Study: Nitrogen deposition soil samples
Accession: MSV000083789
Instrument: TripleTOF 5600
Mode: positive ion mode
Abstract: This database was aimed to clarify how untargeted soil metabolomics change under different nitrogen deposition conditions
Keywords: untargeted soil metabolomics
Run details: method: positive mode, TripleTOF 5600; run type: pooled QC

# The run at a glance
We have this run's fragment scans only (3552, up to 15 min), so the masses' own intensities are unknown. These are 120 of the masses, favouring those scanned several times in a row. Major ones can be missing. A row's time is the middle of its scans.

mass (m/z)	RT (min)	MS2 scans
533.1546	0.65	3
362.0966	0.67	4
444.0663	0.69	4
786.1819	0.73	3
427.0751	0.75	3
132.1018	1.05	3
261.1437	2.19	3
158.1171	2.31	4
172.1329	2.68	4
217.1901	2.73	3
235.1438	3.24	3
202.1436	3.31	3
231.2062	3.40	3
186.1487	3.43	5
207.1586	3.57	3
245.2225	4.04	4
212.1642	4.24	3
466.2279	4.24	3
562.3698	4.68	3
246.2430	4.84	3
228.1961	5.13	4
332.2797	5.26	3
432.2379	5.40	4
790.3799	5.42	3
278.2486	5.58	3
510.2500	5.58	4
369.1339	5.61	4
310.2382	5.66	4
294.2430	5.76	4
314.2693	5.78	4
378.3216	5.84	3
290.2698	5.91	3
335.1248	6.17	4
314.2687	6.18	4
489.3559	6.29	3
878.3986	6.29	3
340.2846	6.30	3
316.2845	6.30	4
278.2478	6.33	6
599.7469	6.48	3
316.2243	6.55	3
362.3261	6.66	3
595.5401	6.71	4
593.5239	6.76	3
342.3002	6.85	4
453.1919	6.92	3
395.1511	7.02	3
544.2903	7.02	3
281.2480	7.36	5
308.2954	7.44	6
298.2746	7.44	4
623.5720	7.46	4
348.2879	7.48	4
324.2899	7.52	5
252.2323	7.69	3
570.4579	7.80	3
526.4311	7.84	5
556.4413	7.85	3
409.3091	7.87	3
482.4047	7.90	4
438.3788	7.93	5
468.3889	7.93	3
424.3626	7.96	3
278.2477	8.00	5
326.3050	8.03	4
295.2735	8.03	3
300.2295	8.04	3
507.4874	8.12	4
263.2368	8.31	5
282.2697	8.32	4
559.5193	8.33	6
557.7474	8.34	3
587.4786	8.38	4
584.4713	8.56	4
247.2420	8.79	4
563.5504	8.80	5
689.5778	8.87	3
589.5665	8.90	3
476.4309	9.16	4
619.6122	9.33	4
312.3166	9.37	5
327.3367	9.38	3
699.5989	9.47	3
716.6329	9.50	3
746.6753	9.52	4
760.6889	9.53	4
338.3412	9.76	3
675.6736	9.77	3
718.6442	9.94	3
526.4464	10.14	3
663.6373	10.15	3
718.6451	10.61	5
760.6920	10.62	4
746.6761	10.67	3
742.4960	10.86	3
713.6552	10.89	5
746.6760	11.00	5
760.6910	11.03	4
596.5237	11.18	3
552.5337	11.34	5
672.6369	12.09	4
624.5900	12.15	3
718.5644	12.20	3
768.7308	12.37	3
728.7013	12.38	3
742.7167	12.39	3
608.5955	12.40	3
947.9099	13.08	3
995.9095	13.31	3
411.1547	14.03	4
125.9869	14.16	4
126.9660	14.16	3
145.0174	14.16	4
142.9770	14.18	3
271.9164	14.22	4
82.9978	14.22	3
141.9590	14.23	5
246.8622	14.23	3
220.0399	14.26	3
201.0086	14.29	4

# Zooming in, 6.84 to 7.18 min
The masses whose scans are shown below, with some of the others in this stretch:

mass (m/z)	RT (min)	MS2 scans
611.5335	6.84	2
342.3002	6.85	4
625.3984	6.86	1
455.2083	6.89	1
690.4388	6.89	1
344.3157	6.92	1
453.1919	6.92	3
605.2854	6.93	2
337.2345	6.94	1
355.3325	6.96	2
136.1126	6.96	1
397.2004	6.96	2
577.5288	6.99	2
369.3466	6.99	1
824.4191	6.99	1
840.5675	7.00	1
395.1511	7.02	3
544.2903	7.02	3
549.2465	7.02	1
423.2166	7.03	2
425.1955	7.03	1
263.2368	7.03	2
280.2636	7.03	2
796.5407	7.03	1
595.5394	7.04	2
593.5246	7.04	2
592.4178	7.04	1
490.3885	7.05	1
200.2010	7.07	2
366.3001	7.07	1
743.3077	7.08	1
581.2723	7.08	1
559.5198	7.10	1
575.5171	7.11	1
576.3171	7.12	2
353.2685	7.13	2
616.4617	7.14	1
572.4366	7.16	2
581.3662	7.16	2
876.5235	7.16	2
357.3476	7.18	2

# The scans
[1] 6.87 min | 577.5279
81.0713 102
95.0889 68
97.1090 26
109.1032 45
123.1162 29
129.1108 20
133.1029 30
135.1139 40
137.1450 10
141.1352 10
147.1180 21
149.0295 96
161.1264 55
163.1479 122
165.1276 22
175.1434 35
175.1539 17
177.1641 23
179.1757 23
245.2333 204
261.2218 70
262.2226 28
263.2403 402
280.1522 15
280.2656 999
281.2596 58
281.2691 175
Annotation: Ion formula probably C36H69N2O3+. Estimated probability 0.65.
Peak formulas, by exact mass: 81.0713 = C6H9+; 135.1139 = C5H15N2O2+; 163.1479 = C12H19+; 261.2218 = C18H29O+; 280.2656 = C18H34NO+; 281.2596 = C17H33N2O+

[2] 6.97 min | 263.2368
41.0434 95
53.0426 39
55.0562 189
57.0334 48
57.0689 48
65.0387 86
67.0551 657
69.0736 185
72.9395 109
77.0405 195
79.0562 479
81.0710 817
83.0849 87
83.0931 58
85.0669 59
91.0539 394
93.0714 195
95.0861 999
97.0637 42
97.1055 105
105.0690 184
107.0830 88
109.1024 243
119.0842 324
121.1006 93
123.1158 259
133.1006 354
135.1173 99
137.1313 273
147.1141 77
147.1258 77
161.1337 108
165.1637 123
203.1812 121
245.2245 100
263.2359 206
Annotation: Composition C18H31O+; not identified further. Estimated probability 1.00. Class: Fatty Acyls.
Peak formulas, by exact mass: 57.0334 = C3H5O+; 57.0689 = C4H9+; 65.0387 = C5H5+; 67.0551 = C5H7+; 81.0710 = C6H9+; 83.0849 = C6H11+; 91.0539 = C7H7+; 93.0714 = C7H9+; 95.0861 = C7H11+; 97.0637 = C6H9O+; 105.0690 = C8H9+; 109.1024 = C8H13+; 119.0842 = C9H11+; 121.1006 = C9H13+; 123.1158 = C9H15+; 133.1006 = C10H13+; 135.1173 = C10H15+; 137.1313 = C10H17+; 161.1337 = C12H17+; 165.1637 = C12H21+; 203.1812 = C15H23+; 245.2245 = C18H29+; 263.2359 = precursor

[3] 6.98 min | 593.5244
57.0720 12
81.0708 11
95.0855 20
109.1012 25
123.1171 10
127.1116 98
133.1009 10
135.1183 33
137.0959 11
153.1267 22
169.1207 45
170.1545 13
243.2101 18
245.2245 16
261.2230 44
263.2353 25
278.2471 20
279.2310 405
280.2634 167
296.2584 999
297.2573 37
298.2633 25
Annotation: Ranked ion formulas (unconfirmed): C36H69N2O4+, score 0.44. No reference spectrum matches.

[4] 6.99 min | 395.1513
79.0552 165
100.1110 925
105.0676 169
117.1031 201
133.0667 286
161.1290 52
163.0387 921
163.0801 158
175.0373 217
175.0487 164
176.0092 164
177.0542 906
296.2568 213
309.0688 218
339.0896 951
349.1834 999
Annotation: Ion formula probably C23H23O6+.

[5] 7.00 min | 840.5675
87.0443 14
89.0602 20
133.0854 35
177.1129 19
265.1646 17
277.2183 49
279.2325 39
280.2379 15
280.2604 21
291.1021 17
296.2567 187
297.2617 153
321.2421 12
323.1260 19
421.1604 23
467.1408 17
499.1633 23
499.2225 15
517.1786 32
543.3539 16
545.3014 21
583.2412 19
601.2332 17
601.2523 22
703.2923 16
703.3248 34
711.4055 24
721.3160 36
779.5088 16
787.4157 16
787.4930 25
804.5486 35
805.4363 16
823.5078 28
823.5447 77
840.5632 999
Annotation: Mass differences fit NH3 to 823.5447, 2 H2O to 804.5486. Low-mass fragments fit 89.0602 C4H9O2+, 87.0443 C4H7O2+. No formula scored well. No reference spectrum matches.

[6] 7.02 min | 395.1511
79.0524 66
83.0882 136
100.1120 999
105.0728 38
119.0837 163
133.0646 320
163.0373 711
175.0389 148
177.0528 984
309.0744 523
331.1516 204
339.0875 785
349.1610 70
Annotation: Ion formula probably C23H23O6+.

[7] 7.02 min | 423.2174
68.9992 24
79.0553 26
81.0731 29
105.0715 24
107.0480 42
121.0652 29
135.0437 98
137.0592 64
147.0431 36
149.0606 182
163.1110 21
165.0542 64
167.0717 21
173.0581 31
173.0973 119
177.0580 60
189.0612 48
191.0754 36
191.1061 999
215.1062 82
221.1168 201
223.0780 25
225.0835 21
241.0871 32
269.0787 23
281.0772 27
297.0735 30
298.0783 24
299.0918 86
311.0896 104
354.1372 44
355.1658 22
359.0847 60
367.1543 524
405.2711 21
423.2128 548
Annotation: Tentatively 1-Methoxyficifolinol, COc1c(CC=C(C)C)c(O)cc2c1C1Oc3cc(O)c(CC=C(C)C)cc3C1CO2 or a related isomer (C26H30O5, [M+H]+). Estimated probability 0.51. Class: Isoflavonoids.
Ranked candidates for C26H30O5 [M+H]+: 0.16 1-Methoxyficifolinol, COc1c(CC=C(C)C)c(O)cc2c1C1Oc3cc(O)c(CC=C(C)C)cc3C1CO2; 0.05 COc1c2c(cc(O)c1CC=C(C)C)OCC(c1ccc(O)c(CC=C(C)C)c1O)=C2; 0.79 something else
Peak formulas, by exact mass: 107.0480 = C7H7O+; 135.0437 = C8H7O2+; 137.0592 = C8H9O2+; 149.0606 = C9H9O2+; 165.0542 = C9H9O3+; 173.0973 = C12H13O+; 191.1061 = C12H15O2+; 215.1062 = C14H15O2+; 221.1168 = C13H17O3+; 299.0918 = C17H15O5+; 311.0896 = C18H15O5+; 367.1543 = C22H23O5+; 423.2128 = precursor

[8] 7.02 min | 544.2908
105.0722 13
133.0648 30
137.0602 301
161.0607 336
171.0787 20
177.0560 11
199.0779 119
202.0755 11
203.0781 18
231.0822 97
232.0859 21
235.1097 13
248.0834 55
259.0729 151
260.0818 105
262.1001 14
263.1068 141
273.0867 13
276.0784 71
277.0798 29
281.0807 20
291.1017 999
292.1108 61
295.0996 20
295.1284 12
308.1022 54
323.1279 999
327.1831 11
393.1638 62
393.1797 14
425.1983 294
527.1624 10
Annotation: Likely formula C30H38O8 ([M+NH4]+, ion C30H42NO8+). Estimated probability 0.99. Class: 2-arylbenzofuran flavonoids.
Ranked candidates for C30H38O8 [M+NH4]+: 0.49 COc1cc(C2Oc3c(OC)cc(C=CCOC(=O)CC(C)C)cc3C2COC(=O)CC(C)C)ccc1O; 0.51 something else
Peak formulas, by exact mass: 137.0602 = C8H9O2+; 161.0607 = C10H9O2+; 231.0822 = C17H11O+; 263.1068 = C18H15O2+; 291.1017 = C19H15O3+; 292.1108 = C22H14N+; 323.1279 = C20H19O4+; 425.1983 = C25H29O6+

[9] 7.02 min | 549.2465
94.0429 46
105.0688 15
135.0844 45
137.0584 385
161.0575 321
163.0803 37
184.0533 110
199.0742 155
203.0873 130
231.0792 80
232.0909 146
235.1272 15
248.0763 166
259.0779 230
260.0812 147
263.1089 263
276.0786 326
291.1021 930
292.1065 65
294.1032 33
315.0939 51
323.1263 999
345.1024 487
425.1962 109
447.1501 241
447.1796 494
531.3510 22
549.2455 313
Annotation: Appears at about the same time as scan 8, and the two masses fit one molecule, C30H38O8, as [M+NH4]+ there and [M+Na]+ here. Likely COc1cc(C2Oc3c(OC)cc(C=CCOC(=O)CC(C)C)cc3C2COC(=O)CC(C)C)ccc1O (C30H38O8, [M+Na]+). Estimated probability 0.73. Class: 2-arylbenzofuran flavonoids.
Ranked candidates for C30H38O8 [M+Na]+: 0.73 COc1cc(C2Oc3c(OC)cc(C=CCOC(=O)CC(C)C)cc3C2COC(=O)CC(C)C)ccc1O; 0.27 something else
Peak formulas, by exact mass: 161.0575 = C8H10NaO2+; 549.2455 = precursor

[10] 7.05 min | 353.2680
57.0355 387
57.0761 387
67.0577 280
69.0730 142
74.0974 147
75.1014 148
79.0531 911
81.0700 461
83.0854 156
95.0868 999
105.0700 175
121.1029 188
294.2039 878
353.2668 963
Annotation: Ion formula probably C21H37O4+. Estimated probability 0.79.
Peak formulas, by exact mass: 79.0531 = C6H7+; 81.0700 = C6H9+; 83.0854 = C6H11+; 95.0868 = C7H11+; 105.0700 = C8H9+; 353.2668 = precursor

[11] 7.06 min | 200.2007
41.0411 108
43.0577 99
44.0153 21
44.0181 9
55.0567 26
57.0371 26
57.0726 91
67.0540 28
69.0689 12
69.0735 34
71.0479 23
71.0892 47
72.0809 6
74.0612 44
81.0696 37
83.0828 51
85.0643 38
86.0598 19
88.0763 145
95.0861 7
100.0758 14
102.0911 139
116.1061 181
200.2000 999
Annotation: Likely formula C12H25NO ([M+H]+, ion C12H26NO+). Estimated probability 0.93.
Ranked candidates for C12H25NO [M+H]+: 0.38 Dodecanamide, CCCCCCCCCCCC(N)=O; 0.04 N,N-Dimethyldecanamide, CCCCCCCCCC(=O)N(C)C; 0.58 something else
Peak formulas, by exact mass: 67.0540 = C5H7+; 69.0689 = C5H9+; 71.0479 = C4H7O+; 74.0612 = C3H8NO+; 81.0696 = C6H9+; 85.0643 = C5H9O+; 86.0598 = C4H8NO+; 88.0763 = C4H10NO+; 100.0758 = C5H10NO+; 102.0911 = C5H12NO+; 116.1061 = C6H14NO+; 200.2000 = precursor

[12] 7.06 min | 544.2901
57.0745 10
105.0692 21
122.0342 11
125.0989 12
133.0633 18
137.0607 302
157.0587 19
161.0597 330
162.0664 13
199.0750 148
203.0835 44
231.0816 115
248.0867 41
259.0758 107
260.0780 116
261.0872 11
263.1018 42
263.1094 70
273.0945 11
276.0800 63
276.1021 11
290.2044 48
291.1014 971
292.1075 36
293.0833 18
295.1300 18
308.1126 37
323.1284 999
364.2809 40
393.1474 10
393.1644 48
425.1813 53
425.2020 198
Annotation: Appears at about the same time as scan 9, and the two masses fit one molecule, C30H38O8, as [M+Na]+ there and [M+NH4]+ here. So this ion is probably C30H42NO8+.
Ranked candidates for C30H38O8 [M+NH4]+: 0.49 COc1cc(C2Oc3c(OC)cc(C=CCOC(=O)CC(C)C)cc3C2COC(=O)CC(C)C)ccc1O; 0.51 something else
Peak formulas, by exact mass: 137.0607 = C8H9O2+; 161.0597 = C10H9O2+; 199.0750 = C13H11O2+; 231.0816 = C17H11O+; 259.0758 = C18H11O2+; 260.0780 = C10H14NO7+; 263.1094 = C18H15O2+; 291.1014 = C19H15O3+; 323.1284 = C20H19O4+

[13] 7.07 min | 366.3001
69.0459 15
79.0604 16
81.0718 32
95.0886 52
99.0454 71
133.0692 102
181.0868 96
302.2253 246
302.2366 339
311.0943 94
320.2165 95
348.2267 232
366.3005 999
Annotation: Composition C20H41NNaO3+; not identified further. This ion alone may not settle the call.

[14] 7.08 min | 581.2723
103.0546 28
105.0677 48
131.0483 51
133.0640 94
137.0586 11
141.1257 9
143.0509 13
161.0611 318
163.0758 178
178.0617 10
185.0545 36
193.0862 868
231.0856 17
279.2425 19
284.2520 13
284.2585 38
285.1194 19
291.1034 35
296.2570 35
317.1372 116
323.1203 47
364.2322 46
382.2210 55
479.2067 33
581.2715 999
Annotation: [M+Na]+ of C31H42O9; best candidate, uncertain: COc1cc(C(OC)C(COC(=O)CC(C)C)Oc2ccc(C=CCOC(=O)CC(C)C)cc2OC)ccc1O. Estimated probability 0.52. Class: Phenols.
Ranked candidates for C31H42O9 [M+Na]+: 0.52 COc1cc(C(OC)C(COC(=O)CC(C)C)Oc2ccc(C=CCOC(=O)CC(C)C)cc2OC)ccc1O; 0.48 something else
Peak formulas, by exact mass: 161.0611 = C10H9O2+; 163.0758 = C10H11O2+; 193.0862 = C11H13O3+; 581.2715 = precursor

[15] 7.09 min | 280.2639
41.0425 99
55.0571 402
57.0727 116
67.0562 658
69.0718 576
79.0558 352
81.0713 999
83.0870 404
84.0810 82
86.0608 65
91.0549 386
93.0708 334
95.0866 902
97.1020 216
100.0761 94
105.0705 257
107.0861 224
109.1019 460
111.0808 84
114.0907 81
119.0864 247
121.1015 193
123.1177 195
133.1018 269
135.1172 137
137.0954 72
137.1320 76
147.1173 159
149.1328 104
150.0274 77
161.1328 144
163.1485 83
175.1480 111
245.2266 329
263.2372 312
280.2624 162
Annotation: Composition C18H34NO+; not identified further. Estimated probability 1.00. Class: Fatty Acyls.
Peak formulas, by exact mass: 79.0558 = C6H7+; 81.0713 = C6H9+; 83.0870 = C6H11+; 84.0810 = C5H10N+; 86.0608 = C4H8NO+; 91.0549 = C7H7+; 93.0708 = C7H9+; 95.0866 = C7H11+; 97.1020 = C7H13+; 100.0761 = C5H10NO+; 105.0705 = C8H9+; 107.0861 = C8H11+; 109.1019 = C8H13+; 111.0808 = C7H11O+; 114.0907 = C6H12NO+; 119.0864 = C9H11+; 121.1015 = C9H13+; 123.1177 = C9H15+; 133.1018 = C10H13+; 135.1172 = C10H15+; 137.0954 = C9H13O+; 137.1320 = C10H17+; 147.1173 = C11H15+; 149.1328 = C11H17+; 163.1485 = C12H19+; 245.2266 = C18H29+; 263.2372 = C18H31O+; 280.2624 = precursor

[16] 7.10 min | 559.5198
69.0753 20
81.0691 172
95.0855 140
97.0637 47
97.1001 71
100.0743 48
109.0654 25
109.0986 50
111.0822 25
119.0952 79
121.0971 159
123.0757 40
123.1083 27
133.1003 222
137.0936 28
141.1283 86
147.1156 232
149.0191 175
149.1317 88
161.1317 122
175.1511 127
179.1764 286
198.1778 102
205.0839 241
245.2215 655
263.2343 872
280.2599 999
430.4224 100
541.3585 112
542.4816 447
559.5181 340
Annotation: Composition C36H67N2O2+; not identified further. Some main peaks are unassigned, so the spectrum may be mixed.

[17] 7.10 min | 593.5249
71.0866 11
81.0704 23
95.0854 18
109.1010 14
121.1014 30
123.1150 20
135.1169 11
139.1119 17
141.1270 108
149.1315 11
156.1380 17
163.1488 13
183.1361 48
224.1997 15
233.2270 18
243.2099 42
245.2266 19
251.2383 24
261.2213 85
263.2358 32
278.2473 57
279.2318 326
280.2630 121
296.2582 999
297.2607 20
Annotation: Ranked ion formulas (unconfirmed): C36H69N2O4+, score 0.39. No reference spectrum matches.

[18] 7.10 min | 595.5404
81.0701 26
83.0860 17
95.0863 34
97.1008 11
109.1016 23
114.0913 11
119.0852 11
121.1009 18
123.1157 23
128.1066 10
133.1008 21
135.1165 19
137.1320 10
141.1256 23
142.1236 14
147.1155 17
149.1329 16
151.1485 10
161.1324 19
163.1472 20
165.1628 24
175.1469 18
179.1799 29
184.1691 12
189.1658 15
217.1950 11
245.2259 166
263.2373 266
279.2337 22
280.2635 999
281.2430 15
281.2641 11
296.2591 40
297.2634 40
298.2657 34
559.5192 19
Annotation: Ion formula probably C36H71N2O4+. Estimated probability 0.65.
Peak formulas, by exact mass: 245.2259 = C18H29+; 263.2373 = C18H31O+; 280.2635 = C18H34NO+

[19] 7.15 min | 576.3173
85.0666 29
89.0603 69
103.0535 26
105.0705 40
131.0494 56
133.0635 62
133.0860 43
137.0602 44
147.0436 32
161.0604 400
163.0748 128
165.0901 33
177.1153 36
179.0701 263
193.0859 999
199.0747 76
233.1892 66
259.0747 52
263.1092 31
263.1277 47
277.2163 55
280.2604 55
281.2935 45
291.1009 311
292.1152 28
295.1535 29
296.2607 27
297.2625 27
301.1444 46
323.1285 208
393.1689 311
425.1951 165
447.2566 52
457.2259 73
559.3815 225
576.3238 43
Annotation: Comes out with scan 14, and the two masses fit one molecule, C31H42O9, as [M+Na]+ there and [M+NH4]+ here. The ion is then C31H46NO9+.
Ranked candidates for C31H42O9 [M+NH4]+: 0.13 COc1cc(C(OC)C(COC(=O)CC(C)C)Oc2ccc(C=CCOC(=O)CC(C)C)cc2OC)ccc1O; 0.87 something else
Peak formulas, by exact mass: 105.0705 = C8H9+; 131.0494 = C9H7O+; 133.0635 = C9H9O+; 137.0602 = C8H9O2+; 161.0604 = C10H9O2+; 163.0748 = C10H11O2+; 179.0701 = C10H11O3+; 193.0859 = C11H13O3+; 199.0747 = C13H11O2+; 233.1892 = C16H25O+; 259.0747 = C18H11O2+; 263.1277 = C15H19O4+; 277.2163 = C18H29O2+; 291.1009 = C19H15O3+; 301.1444 = C18H21O4+; 576.3238 = precursor

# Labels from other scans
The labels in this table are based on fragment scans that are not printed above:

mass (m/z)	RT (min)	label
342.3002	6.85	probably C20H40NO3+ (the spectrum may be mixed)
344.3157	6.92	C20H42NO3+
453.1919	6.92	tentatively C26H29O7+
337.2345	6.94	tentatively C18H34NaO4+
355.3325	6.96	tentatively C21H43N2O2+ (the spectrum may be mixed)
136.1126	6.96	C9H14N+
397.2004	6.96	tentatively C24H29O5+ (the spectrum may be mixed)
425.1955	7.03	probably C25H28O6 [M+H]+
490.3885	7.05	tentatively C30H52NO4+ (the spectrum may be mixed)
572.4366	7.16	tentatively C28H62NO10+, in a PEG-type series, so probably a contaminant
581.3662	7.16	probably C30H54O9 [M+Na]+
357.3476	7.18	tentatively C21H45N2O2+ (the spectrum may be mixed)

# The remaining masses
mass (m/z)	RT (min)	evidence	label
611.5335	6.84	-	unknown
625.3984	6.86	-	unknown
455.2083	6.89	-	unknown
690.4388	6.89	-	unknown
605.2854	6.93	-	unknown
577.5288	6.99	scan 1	tentatively C36H69N2O3+
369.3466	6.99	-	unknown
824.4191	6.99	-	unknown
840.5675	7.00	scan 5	unknown
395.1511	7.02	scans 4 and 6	tentatively C23H23O6+
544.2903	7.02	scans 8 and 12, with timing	probably [M+NH4]+ of the molecule that gives 549.2465 (C30H38O8)
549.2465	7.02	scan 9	likely COc1cc(C2Oc3c(OC)cc(C=CCOC(=O)CC(C)C)cc3C2COC(=O)CC(C)C)ccc1O, C30H38O8 [M+Na]+
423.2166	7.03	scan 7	tentatively 1-Methoxyficifolinol or an isomer, C26H30O5 [M+H]+
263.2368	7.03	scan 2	C18H31O+
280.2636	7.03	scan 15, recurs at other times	C18H34NO+ (perhaps background, or a peak's tail)
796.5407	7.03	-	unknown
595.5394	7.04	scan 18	tentatively C36H71N2O4+
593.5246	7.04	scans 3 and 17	unknown
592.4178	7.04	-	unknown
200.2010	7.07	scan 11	probably C12H25NO [M+H]+
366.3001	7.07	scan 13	probably C20H41NNaO3+
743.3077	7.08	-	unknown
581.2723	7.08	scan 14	tentatively COc1cc(C(OC)C(COC(=O)CC(C)C)Oc2ccc(C=CCOC(=O)CC(C)C)cc2OC)ccc1O, C31H42O9 [M+Na]+
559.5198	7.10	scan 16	probably C36H67N2O2+ (the spectrum may be mixed)
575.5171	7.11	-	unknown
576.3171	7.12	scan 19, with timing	probably [M+NH4]+ of the molecule that gives 581.2723 (C31H42O9)
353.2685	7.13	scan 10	tentatively C21H37O4+
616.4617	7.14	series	likely an ethoxylated polymer, in a series 44.026 Da apart in neutral mass
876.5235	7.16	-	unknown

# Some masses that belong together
- At 7.02 min, 2 masses probably come from one molecule, likely COc1cc(C2Oc3c(OC)cc(C=CCOC(=O)CC(C)C)cc3C2COC(=O)CC(C)C)ccc1O (C30H38O8): 549.2465 [M+Na]+ and 544.2903 [M+NH4]+.
- At 7.08 min, 2 masses probably come from one molecule, tentatively COc1cc(C(OC)C(COC(=O)CC(C)C)Oc2ccc(C=CCOC(=O)CC(C)C)cc2OC)ccc1O (C31H42O9): 581.2723 [M+Na]+ and 576.3171 [M+NH4]+.